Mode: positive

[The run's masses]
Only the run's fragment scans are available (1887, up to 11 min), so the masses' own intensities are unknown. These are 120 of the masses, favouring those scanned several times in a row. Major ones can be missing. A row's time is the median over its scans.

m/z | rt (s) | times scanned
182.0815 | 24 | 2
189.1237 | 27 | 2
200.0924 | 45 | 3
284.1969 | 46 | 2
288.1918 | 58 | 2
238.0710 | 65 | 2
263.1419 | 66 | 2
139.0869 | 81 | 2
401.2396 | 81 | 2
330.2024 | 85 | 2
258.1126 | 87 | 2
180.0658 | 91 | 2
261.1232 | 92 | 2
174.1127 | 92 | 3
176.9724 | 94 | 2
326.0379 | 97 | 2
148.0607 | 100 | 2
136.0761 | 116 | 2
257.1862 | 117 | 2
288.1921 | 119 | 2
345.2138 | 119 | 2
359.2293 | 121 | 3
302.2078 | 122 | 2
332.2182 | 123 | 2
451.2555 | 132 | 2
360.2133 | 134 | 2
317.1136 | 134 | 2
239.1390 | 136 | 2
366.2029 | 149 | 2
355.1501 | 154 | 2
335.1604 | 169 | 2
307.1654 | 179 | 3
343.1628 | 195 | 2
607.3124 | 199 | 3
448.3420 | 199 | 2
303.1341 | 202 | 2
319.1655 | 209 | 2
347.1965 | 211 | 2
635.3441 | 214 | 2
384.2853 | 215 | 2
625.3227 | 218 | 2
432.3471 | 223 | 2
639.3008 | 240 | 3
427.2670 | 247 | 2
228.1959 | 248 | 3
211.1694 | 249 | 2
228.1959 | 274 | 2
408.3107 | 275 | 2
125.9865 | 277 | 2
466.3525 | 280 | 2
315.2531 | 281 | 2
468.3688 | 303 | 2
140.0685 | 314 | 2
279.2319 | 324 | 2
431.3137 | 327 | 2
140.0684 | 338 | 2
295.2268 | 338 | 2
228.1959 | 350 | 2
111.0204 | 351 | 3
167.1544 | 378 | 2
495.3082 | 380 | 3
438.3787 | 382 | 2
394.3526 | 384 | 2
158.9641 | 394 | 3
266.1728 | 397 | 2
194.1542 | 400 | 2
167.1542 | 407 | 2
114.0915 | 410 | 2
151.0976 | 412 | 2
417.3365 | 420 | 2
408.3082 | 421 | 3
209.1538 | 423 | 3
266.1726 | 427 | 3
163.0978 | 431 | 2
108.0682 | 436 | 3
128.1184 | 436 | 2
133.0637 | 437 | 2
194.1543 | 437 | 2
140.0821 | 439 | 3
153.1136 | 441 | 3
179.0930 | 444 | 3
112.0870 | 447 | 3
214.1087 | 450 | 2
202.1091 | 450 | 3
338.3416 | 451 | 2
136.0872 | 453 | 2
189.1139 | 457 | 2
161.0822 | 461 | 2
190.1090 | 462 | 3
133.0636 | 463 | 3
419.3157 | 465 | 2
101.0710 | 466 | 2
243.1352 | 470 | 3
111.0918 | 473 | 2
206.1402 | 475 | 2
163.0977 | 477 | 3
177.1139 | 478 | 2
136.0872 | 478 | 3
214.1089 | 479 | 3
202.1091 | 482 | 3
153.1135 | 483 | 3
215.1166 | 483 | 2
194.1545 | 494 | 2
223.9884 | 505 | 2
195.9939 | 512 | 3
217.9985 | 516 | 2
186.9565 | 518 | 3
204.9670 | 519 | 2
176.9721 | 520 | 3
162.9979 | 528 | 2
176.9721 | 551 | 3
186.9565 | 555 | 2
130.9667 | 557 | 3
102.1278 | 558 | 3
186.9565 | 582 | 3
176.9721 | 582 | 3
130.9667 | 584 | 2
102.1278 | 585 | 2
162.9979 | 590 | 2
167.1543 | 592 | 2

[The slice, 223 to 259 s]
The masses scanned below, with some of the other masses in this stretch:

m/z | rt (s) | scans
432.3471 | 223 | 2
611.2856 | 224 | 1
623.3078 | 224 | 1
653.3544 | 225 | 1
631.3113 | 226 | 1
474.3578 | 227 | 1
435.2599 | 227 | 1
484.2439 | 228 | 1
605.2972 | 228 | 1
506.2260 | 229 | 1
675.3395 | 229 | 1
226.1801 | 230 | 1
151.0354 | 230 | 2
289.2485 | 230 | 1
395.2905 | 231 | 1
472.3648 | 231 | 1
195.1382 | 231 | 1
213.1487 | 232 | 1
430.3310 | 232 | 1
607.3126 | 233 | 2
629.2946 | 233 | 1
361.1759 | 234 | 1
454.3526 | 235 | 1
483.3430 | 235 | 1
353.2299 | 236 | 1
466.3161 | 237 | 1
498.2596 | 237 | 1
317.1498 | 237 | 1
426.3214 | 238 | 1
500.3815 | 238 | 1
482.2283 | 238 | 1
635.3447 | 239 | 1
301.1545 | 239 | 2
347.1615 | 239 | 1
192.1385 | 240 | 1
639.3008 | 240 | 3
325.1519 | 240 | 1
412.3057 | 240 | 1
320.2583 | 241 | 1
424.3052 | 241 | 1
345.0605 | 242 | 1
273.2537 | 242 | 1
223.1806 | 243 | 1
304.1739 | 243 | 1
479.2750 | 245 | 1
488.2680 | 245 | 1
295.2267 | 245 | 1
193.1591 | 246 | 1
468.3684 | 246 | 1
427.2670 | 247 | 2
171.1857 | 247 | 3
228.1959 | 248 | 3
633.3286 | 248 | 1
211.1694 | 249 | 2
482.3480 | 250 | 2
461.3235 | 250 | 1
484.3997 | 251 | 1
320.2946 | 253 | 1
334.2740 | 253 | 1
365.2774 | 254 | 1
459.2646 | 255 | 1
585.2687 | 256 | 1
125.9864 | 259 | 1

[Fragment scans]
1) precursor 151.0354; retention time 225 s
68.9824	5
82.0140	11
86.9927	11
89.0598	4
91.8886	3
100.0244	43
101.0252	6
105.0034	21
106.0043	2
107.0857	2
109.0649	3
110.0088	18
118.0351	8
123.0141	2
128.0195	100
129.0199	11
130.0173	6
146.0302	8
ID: Probably not a sample metabolite as such: magnesium adduct ion, MgC5H7N2O2+. Confidence 0.79.

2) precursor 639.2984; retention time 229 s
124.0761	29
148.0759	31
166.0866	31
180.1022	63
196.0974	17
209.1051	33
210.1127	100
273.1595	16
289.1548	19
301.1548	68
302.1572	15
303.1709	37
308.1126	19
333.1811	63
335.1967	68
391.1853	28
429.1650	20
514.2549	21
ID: Low-mass fragments fit 166.0866 C9H12NO2+, 124.0761 C7H10NO+. Formula: undetermined. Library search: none.

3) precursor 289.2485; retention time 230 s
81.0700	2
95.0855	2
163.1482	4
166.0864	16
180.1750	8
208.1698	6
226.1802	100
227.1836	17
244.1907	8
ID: Ion formula probably C15H33N2O3+. Confidence 0.61.
Fragment ions: 163.1482 C12H19+; 180.1750 C12H22N+; 208.1698 C13H22NO+; 226.1802 C13H24NO2+; 244.1907 C13H26NO3+ (C2H7N lost)

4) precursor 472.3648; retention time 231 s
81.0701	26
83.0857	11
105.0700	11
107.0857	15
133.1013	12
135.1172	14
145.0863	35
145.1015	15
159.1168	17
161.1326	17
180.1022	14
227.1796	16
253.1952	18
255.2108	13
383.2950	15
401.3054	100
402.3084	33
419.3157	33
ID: Ion C26H50NO6+, likely [M+NH4]+ of C26H46O6; structure open. Confidence 0.85. Likely class: Steroids and steroid derivatives.
Structure candidates for C26H46O6 [M+NH4]+, most likely first: 27-Norcholestanehexol, CC(CCC(O)C(O)CO)C1CCC2C3C(O)CC4CC(O)CCC4(C)C3CC(O)C12C: 0.44; not listed: 0.56
Fragment ions: 81.0701 C6H9+; 83.0857 C6H11+; 105.0700 C8H9+; 107.0857 C8H11+; 133.1013 C10H13+; 135.1172 C10H15+; 145.0863 C7H13O3+; 145.1015 C11H13+; 159.1168 C12H15+; 161.1326 C12H17+; 180.1022 C10H14NO2+; 227.1796 C17H23+; 253.1952 C19H25+; 255.2108 C19H27+; 383.2950 C26H39O2+; 401.3054 C26H41O3+; 419.3157 C26H43O4+ (2 H2O + NH3 lost)

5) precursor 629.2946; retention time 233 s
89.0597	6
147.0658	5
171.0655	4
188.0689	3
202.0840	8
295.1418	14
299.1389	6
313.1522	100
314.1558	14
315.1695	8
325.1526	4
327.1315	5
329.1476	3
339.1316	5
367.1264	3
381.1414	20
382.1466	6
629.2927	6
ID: Ion C33H42N4NaO7+, likely [M+Na]+ of C33H42N4O7; structure open. Confidence 0.81. Likely class: Tetrapyrroles and derivatives.
Fragment ions: 202.0840 C10H13NNaO2+; 295.1418 C16H20N2NaO2+; 299.1389 C17H19N2O3+; 313.1522 C16H22N2NaO3+; 325.1526 C17H22N2NaO3+; 339.1316 C17H20N2NaO4+; 629.2927 C33H42N4NaO7+ precursor

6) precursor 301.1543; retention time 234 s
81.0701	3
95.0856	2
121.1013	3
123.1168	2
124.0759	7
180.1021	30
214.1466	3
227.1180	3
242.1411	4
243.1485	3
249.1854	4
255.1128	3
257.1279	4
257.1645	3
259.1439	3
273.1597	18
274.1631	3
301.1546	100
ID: Ion C17H21N2O3+, likely [M+H]+ of C17H20N2O3; structure open. This scan alone may not settle the call. Confidence 0.71.
Structure candidates for C17H20N2O3 [M+H]+, most likely first: C=CC1=C(C)C(=O)NC1=CC1=NC(C)C(CCC(=O)O)=C1C: 0.15; CCc1c(C2COCc3c2[nH]c(C=O)c3C)[nH]c(C=O)c1C: 0.04; C=CC1=C(C)C(=Cc2[nH]c(C)c(CCC(=O)O)c2C)NC1=O: 0.03; not listed: 0.78
Fragment ions: 81.0701 C6H9+; 95.0856 C7H11+; 121.1013 C9H13+ (C8H8N2O3 lost); 123.1168 C9H15+ (C8H6N2O3 lost); 124.0759 C7H10NO+ (C10H11NO2 lost); 180.1021 C10H14NO2+ (C7H7NO lost); 227.1180 C14H15N2O+ (C3H6O2 lost); 242.1411 C15H18N2O+•; 255.1128 C15H15N2O2+ (C2H6O lost); 257.1279 C15H17N2O2+ (C2H4O lost); 257.1645 C16H21N2O+ (CO2 lost); 259.1439 C15H19N2O2+ (C2H2O lost); 273.1597 C16H21N2O2+ (CO lost); 301.1546 C17H21N2O3+ precursor

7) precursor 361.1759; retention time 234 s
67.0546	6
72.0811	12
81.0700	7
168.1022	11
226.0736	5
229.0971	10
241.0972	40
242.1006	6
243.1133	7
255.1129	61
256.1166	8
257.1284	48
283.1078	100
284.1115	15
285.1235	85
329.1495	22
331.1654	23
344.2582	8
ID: Ion C19H25N2O5+, likely [M+H]+ of C19H24N2O5; structure open. Confidence 0.71.
Fragment ions: 67.0546 C5H7+; 72.0811 C4H10N+; 81.0700 C6H9+; 168.1022 C9H14NO2+ (C10H11NO3 lost); 229.0971 C13H13N2O2+ (C6H12O3 lost); 241.0972 C14H13N2O2+ (C5H12O3 lost); 243.1133 C14H15N2O2+ (C5H10O3 lost); 255.1129 C15H15N2O2+ (C4H10O3 lost); 257.1284 C15H17N2O2+ (C4H8O3 lost); 283.1078 C16H15N2O3+; 285.1235 C16H17N2O3+ (C3H8O2 lost); 329.1495 C18H21N2O4+ (CH4O lost); 331.1654 C18H23N2O4+ (CH2O lost)

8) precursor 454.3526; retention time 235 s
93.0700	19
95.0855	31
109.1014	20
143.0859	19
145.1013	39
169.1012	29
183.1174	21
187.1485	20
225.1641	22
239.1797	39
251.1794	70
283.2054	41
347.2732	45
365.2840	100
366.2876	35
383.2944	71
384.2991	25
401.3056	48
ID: Ion C26H48NO5+, likely [M+NH4]+ of C26H44O5; structure open. Confidence 0.89. Likely class: Steroids and steroid derivatives.
Fragment ions: 93.0700 C7H9+; 95.0855 C7H11+; 109.1014 C8H13+; 143.0859 C11H11+; 145.1013 C11H13+; 169.1012 C13H13+; 183.1174 C14H15+; 187.1485 C14H19+; 225.1641 C17H21+; 239.1797 C18H23+; 365.2840 C26H37O+; 383.2944 C26H39O2+; 401.3056 C26H41O3+ (2 H2O + NH3 lost)

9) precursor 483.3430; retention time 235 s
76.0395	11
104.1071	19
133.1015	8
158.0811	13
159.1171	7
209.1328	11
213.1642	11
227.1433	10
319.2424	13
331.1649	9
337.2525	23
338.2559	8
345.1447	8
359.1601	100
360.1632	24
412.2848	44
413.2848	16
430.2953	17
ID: Composition C26H47N2O6+; not identified further. Confidence 0.98. Likely class: Steroids and steroid derivatives.
Fragment ions: 76.0395 C2H6NO2+; 104.1071 C5H14NO+; 133.1015 C10H13+; 158.0811 C7H12NO3+; 159.1171 C12H15+; 209.1328 C16H17+; 213.1642 C16H21+; 227.1433 C16H19O+; 319.2424 C24H31+; 337.2525 C24H33O+; 412.2848 C26H38NO3+; 430.2953 C26H40NO4+ (2 H2O + NH3 lost)

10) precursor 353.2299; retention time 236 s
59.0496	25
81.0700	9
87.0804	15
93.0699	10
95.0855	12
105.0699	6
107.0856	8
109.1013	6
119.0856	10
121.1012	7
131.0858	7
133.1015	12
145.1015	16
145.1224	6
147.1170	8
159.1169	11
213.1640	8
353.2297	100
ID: Ion formula probably C18H34NaO5+. This scan alone may not settle the call. Confidence 0.73.
Fragment ions: 59.0496 C3H7O+; 81.0700 C6H9+; 87.0804 C5H11O+; 93.0699 C7H9+; 95.0855 C7H11+; 105.0699 C8H9+; 107.0856 C8H11+; 109.1013 C8H13+; 119.0856 C9H11+; 121.1012 C9H13+; 131.0858 C10H11+; 133.1015 C10H13+; 145.1015 C11H13+; 145.1224 C8H17O2+; 147.1170 C11H15+; 159.1169 C12H15+; 213.1640 C16H21+; 353.2297 C18H34NaO5+ precursor

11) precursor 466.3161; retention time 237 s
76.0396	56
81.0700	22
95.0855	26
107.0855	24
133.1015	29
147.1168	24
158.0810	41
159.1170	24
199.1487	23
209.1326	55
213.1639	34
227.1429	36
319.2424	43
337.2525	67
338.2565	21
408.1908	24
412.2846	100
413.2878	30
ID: C26H43NO6, seen as [M+H]+. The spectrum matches glycocholic acid, C1(C(C)CCC(O)=NCC(=O)O)CCC2C3C(O)CC4CC(O)CCC4(C)C3CC(O)C12C (MSI level 2). Belongs to Steroids and steroid derivatives.
Fragment ions: 76.0396 C2H6NO2+; 81.0700 C6H9+; 95.0855 C7H11+; 107.0855 C8H11+; 133.1015 C10H13+; 147.1168 C11H15+; 158.0810 C7H12NO3+ from *C(C)CCC(O)=NCC(=O)O; 159.1170 C12H15+; 199.1487 C15H19+; 209.1326 C16H17+; 213.1639 C16H21+; 227.1429 C16H19O+; 319.2424 C24H31+; 337.2525 C24H33O+; 412.2846 C26H38NO3+ (3 H2O lost)

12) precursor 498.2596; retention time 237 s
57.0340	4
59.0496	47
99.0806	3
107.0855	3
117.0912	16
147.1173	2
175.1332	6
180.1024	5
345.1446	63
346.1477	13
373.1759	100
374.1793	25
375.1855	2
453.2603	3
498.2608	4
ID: Low-mass fragments fit 117.0912 C6H13O2+, 59.0496 C3H7O+. Candidate ion formulas, none certain: C27H36N3O6+, score 0.24. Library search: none.

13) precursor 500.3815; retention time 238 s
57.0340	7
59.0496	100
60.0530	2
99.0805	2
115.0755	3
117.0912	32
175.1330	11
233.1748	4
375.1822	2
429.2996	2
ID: [M+NH4]+ of C24H50O9, probably PPG (8), CC(O)COC(C)COC(C)COC(C)COC(C)COC(C)COC(C)COC(C)CO. Confidence 0.71. Likely class: Organooxygen compounds.
Structure candidates for C24H50O9 [M+NH4]+, most likely first: PPG (8), CC(O)COC(C)COC(C)COC(C)COC(C)COC(C)COC(C)COC(C)CO: 0.71; CC(O)COC(C)COC(C)COC(C)COCC(C)OCC(C)OCC(C)OCC(C)O: 0.06; not listed: 0.23
Fragment ions: 57.0340 C3H5O+; 59.0496 C3H7O+; 117.0912 C6H13O2+; 175.1330 C9H19O3+

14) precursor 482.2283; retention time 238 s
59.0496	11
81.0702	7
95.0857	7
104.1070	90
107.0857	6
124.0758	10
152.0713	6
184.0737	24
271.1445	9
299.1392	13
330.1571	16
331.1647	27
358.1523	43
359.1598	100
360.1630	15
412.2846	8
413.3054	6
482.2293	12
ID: Candidate ion formulas, none certain: C26H32N3O6+, score 0.52. Top candidate: [M+H]+ of C26H31N3O6. If C26H32N3O6+: fragment formulas: 359.1598 C19H23N2O5+, 331.1647 C18H23N2O4+, 299.1392 C17H19N2O3+, 271.1445 C16H19N2O2+, 152.0713 C8H10NO2+, 124.0758 C7H10NO+, 107.0857 C8H11+, 104.1070 C5H14NO+, 95.0857 C7H11+, 81.0702 C6H9+, 59.0496 C3H7O+. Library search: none.

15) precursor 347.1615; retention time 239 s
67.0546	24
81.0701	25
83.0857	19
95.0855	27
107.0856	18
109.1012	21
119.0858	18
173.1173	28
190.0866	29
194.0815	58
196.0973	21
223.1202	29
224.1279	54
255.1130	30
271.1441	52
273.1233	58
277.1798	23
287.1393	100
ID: Low-mass fragments fit 173.1173 C9H17O3+, 119.0858 C9H11+, 109.1012 C8H13+, 107.0856 C8H11+, 95.0855 C7H11+, 83.0857 C6H11+, 81.0701 C6H9+, 67.0546 C5H7+. Formula: undetermined. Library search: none.

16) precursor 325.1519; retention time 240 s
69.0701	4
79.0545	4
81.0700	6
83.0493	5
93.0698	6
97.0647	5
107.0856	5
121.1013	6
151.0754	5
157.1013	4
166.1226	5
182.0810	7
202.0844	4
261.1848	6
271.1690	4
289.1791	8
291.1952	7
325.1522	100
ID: Ion C17H22N2NaO3+, likely [M+Na]+ of C17H22N2O3; structure open. Another ion of the same compound would help confirm this. Confidence 0.89.
Fragment ions: 69.0701 C5H9+; 79.0545 C6H7+; 81.0700 C6H9+; 83.0493 C5H7O+; 93.0698 C7H9+; 97.0647 C6H9O+; 107.0856 C8H11+; 121.1013 C9H13+; 151.0754 C9H11O2+ (C8H11N2NaO lost); 157.1013 C12H13+ (C5H9N2NaO3 lost); 166.1226 C10H16NO+ (C7H6NNaO2 lost); 182.0810 C9H12NO3+ (C8H10NNa lost); 202.0844 C10H13NNaO2+ (C7H9NO lost); 325.1522 C17H22N2NaO3+ precursor

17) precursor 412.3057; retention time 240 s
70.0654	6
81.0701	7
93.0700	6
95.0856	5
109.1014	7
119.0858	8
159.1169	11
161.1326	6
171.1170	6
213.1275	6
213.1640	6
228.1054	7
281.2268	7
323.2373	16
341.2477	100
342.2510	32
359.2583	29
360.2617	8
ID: Tentatively Norcholic acid, CC(CC(=O)O)C1CCC2C3C(O)CC4CC(O)CCC4(C)C3CC(O)C12C (C23H38O5, [M+NH4]+). Confidence 0.52. Likely class: Steroids and steroid derivatives.
Structure candidates for C23H38O5 [M+NH4]+, most likely first: Norcholic acid, CC(CC(=O)O)C1CCC2C3C(O)CC4CC(O)CCC4(C)C3CC(O)C12C: 0.52; CC(CCC(=O)O)C1CCC2C1C(O)CC1C2C(O)CC2CC(O)CCC21C: 0.08; CC(CCC(=O)O)C1CCC2C3C(O)CC4CC(O)CCC4C3CC(O)C12C: 0.05; Noravicholic acid, CC(CC(=O)O)C1C(O)CC2C3C(O)CC4CC(O)CCC4(C)C3CCC21C: 0.04; CC(CCC(=O)O)C1C(O)CC2C1CCC1C2C(O)CC2CC(O)CCC21C: 0.04; not listed: 0.27
Fragment ions: 81.0701 C6H9+; 93.0700 C7H9+; 95.0856 C7H11+; 109.1014 C8H13+; 119.0858 C9H11+; 159.1169 C12H15+; 161.1326 C12H17+; 171.1170 C13H15+; 213.1275 C15H17O+; 213.1640 C16H21+; 281.2268 C21H29+; 323.2373 C23H31O+; 341.2477 C23H33O2+; 359.2583 C23H35O3+ (2 H2O + NH3 lost)

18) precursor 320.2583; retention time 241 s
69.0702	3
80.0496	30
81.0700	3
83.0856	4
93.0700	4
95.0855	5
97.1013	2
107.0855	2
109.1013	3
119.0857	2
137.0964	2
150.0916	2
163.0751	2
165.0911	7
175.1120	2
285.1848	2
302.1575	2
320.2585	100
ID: Composition C20H34NO2+; not identified further. Confidence 0.99.
Fragment ions: 69.0702 C5H9+; 80.0496 C5H6N+; 81.0700 C6H9+; 83.0856 C6H11+; 93.0700 C7H9+; 95.0855 C7H11+; 97.1013 C7H13+; 107.0855 C8H11+; 109.1013 C8H13+; 119.0857 C9H11+; 137.0964 C9H13O+ (C11H21NO lost); 150.0916 C9H12NO+ (C11H22O lost); 163.0751 C10H11O2+ (C10H23N lost); 165.0911 C10H13O2+ (C10H21N lost); 175.1120 C12H15O+ (C8H19NO lost); 320.2585 C20H34NO2+ precursor

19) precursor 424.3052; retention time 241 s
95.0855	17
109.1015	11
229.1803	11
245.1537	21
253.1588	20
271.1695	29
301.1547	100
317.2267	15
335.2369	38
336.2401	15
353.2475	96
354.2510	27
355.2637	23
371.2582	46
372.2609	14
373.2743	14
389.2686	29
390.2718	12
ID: Composition C24H42NO5+; not identified further.

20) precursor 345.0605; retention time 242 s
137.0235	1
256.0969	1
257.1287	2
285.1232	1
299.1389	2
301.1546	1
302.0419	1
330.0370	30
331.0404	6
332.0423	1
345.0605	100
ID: Ion formula probably C17H13O8+. This scan alone may not settle the call. Confidence 0.83.
Structure candidates for C17H12O8 [M+H]+, most likely first: COc1cc2c(=O)oc3c(OC)c(O)cc4c(=O)oc(c1OC)c2c34: 0.18; COc1c(-c2ccc(O)c(O)c2)oc2c3oc(c3O)c(OC)c2c1=O: 0.04; COc1c(OC)c2oc(=O)c3cc(O)c(O)c4oc(=O)c(c1C)c2c43: 0.04; not listed: 0.74
Fragment ions: 330.0370 C16H10O8+•; 345.0605 C17H13O8+ precursor

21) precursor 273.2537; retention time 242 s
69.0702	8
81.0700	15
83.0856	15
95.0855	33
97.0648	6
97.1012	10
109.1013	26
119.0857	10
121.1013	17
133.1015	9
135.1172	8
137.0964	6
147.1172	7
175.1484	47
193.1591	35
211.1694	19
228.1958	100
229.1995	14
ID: Neutral losses: C2H7N to 228.1958. Low-mass fragments fit 109.1013 C8H13+, 97.1012 C7H13+, 95.0855 C7H11+, 83.0856 C6H11+, 81.0700 C6H9+, 69.0702 C5H9+. Candidate ion formulas, none certain: C15H33N2O2+, score 0.18. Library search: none.

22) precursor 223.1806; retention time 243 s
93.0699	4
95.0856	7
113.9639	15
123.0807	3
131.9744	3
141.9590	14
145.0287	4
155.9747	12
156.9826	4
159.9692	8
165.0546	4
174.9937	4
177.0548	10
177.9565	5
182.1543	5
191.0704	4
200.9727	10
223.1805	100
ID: Ion formula probably C13H23N2O+. The call may need more than this one scan.

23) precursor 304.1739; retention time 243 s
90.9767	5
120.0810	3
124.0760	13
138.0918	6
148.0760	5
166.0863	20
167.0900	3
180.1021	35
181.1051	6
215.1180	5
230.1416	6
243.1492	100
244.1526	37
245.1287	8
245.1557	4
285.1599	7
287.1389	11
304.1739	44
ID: Low-mass fragments fit 138.0918 C8H12NO+, 124.0760 C7H10NO+. Formula: undetermined. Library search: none.

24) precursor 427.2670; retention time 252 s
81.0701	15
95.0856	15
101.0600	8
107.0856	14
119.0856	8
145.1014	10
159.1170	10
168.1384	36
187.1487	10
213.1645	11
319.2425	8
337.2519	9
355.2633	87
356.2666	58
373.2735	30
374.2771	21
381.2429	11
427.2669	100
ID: Low-mass fragments fit 168.1384 C10H18NO+, 159.1170 C12H15+, 145.1014 C11H13+, 119.0856 C9H11+, 107.0856 C8H11+, 101.0600 C5H9O2+, 95.0856 C7H11+, 81.0701 C6H9+. Formula: undetermined. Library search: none.

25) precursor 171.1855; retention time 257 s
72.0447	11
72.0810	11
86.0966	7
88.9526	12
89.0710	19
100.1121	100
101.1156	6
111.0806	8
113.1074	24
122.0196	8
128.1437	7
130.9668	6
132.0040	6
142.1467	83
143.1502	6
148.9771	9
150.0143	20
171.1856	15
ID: Ion C10H23N2+, likely [M+H]+ of C10H22N2; structure open. Confidence 0.87.
Structure candidates for C10H22N2 [M+H]+, most likely first: N,N,N',N'-tetraethylethene-1,2-diamine, CCN(C=CN(CC)CC)CC: 0.15; not listed: 0.85
Fragment ions: 72.0810 C4H10N+ (C6H13N lost); 86.0966 C5H12N+ (C5H11N lost); 100.1121 C6H14N+ (C4H9N lost); 113.1074 C6H13N2+ (C4H10 lost); 128.1437 C8H18N+ (C2H5N lost); 171.1856 C10H23N2+ precursor

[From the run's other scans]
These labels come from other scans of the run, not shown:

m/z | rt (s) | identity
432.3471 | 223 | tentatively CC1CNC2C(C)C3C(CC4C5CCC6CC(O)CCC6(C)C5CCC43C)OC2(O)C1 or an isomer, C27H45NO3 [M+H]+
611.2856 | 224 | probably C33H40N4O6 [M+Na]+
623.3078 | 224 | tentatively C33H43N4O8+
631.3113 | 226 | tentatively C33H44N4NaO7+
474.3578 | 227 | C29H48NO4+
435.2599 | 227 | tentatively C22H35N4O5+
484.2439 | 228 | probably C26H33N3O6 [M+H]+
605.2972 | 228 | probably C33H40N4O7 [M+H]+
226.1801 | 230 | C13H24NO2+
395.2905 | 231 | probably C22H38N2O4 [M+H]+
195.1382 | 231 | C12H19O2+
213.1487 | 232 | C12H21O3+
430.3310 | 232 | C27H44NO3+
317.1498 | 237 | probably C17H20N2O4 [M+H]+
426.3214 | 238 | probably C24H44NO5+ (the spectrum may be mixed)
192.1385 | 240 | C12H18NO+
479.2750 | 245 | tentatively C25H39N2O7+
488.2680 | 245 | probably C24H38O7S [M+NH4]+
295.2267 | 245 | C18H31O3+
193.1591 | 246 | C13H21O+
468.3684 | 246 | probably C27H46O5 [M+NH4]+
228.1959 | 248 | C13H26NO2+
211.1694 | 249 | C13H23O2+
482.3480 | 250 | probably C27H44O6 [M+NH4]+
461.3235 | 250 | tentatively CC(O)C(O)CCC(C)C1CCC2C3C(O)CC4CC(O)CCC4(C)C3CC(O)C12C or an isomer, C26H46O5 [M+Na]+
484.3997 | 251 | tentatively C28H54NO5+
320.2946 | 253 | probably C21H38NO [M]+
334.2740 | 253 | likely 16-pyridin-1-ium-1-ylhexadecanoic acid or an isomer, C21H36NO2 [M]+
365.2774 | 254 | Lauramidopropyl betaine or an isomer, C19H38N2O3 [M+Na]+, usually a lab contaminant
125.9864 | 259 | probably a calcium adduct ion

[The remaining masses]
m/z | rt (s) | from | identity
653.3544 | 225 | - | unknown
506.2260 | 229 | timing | probably [M+Na]+ of the molecule that gives 484.2439 (C26H33N3O6)
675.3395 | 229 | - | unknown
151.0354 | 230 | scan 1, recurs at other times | probably a magnesium adduct ion (perhaps background, or a peak's tail)
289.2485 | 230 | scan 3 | tentatively C15H33N2O3+
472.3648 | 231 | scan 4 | probably C26H46O6 [M+NH4]+
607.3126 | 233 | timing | probably [M+H]+ of the molecule that gives 629.2946 (C33H42N4O7)
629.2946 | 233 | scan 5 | probably C33H42N4O7 [M+Na]+
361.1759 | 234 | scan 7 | probably C19H24N2O5 [M+H]+
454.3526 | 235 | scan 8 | probably C26H44O5 [M+NH4]+
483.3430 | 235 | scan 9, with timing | probably [M+NH4]+ of the molecule that gives 466.3161 (putatively glycocholic acid)
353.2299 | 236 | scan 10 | tentatively C18H34NaO5+
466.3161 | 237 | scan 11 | putatively glycocholic acid, C26H43NO6 [M+H]+
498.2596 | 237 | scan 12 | unknown
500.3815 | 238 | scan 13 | likely PPG (8), C24H50O9 [M+NH4]+, usually a lab contaminant
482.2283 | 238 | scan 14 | unknown
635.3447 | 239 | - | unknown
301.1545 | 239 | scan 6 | probably C17H20N2O3 [M+H]+
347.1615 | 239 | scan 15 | unknown
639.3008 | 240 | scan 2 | unknown
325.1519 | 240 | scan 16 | probably C17H22N2O3 [M+Na]+
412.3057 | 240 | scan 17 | tentatively Norcholic acid, C23H38O5 [M+NH4]+
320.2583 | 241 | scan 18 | C20H34NO2+
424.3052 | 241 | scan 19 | probably C24H42NO5+
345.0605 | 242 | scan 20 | tentatively C17H13O8+
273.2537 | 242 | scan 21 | unknown
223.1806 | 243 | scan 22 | tentatively C13H23N2O+
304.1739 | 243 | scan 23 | unknown
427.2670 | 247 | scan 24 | unknown
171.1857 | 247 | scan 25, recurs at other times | probably C10H22N2 [M+H]+ (perhaps background, or a peak's tail)
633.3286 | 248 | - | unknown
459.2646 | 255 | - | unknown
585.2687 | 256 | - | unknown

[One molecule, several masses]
- At 228 s, 2 masses probably come from one molecule, C26H33N3O6: 484.2439 [M+H]+ and 506.2260 [M+Na]+.
- At 233 s, 2 masses probably come from one molecule, C33H42N4O7: 629.2946 [M+Na]+ and 607.3126 [M+H]+.
- At 237 s, 2 masses probably come from one molecule, putatively glycocholic acid (C26H43NO6): 466.3161 [M+H]+ and 483.3430 [M+NH4]+.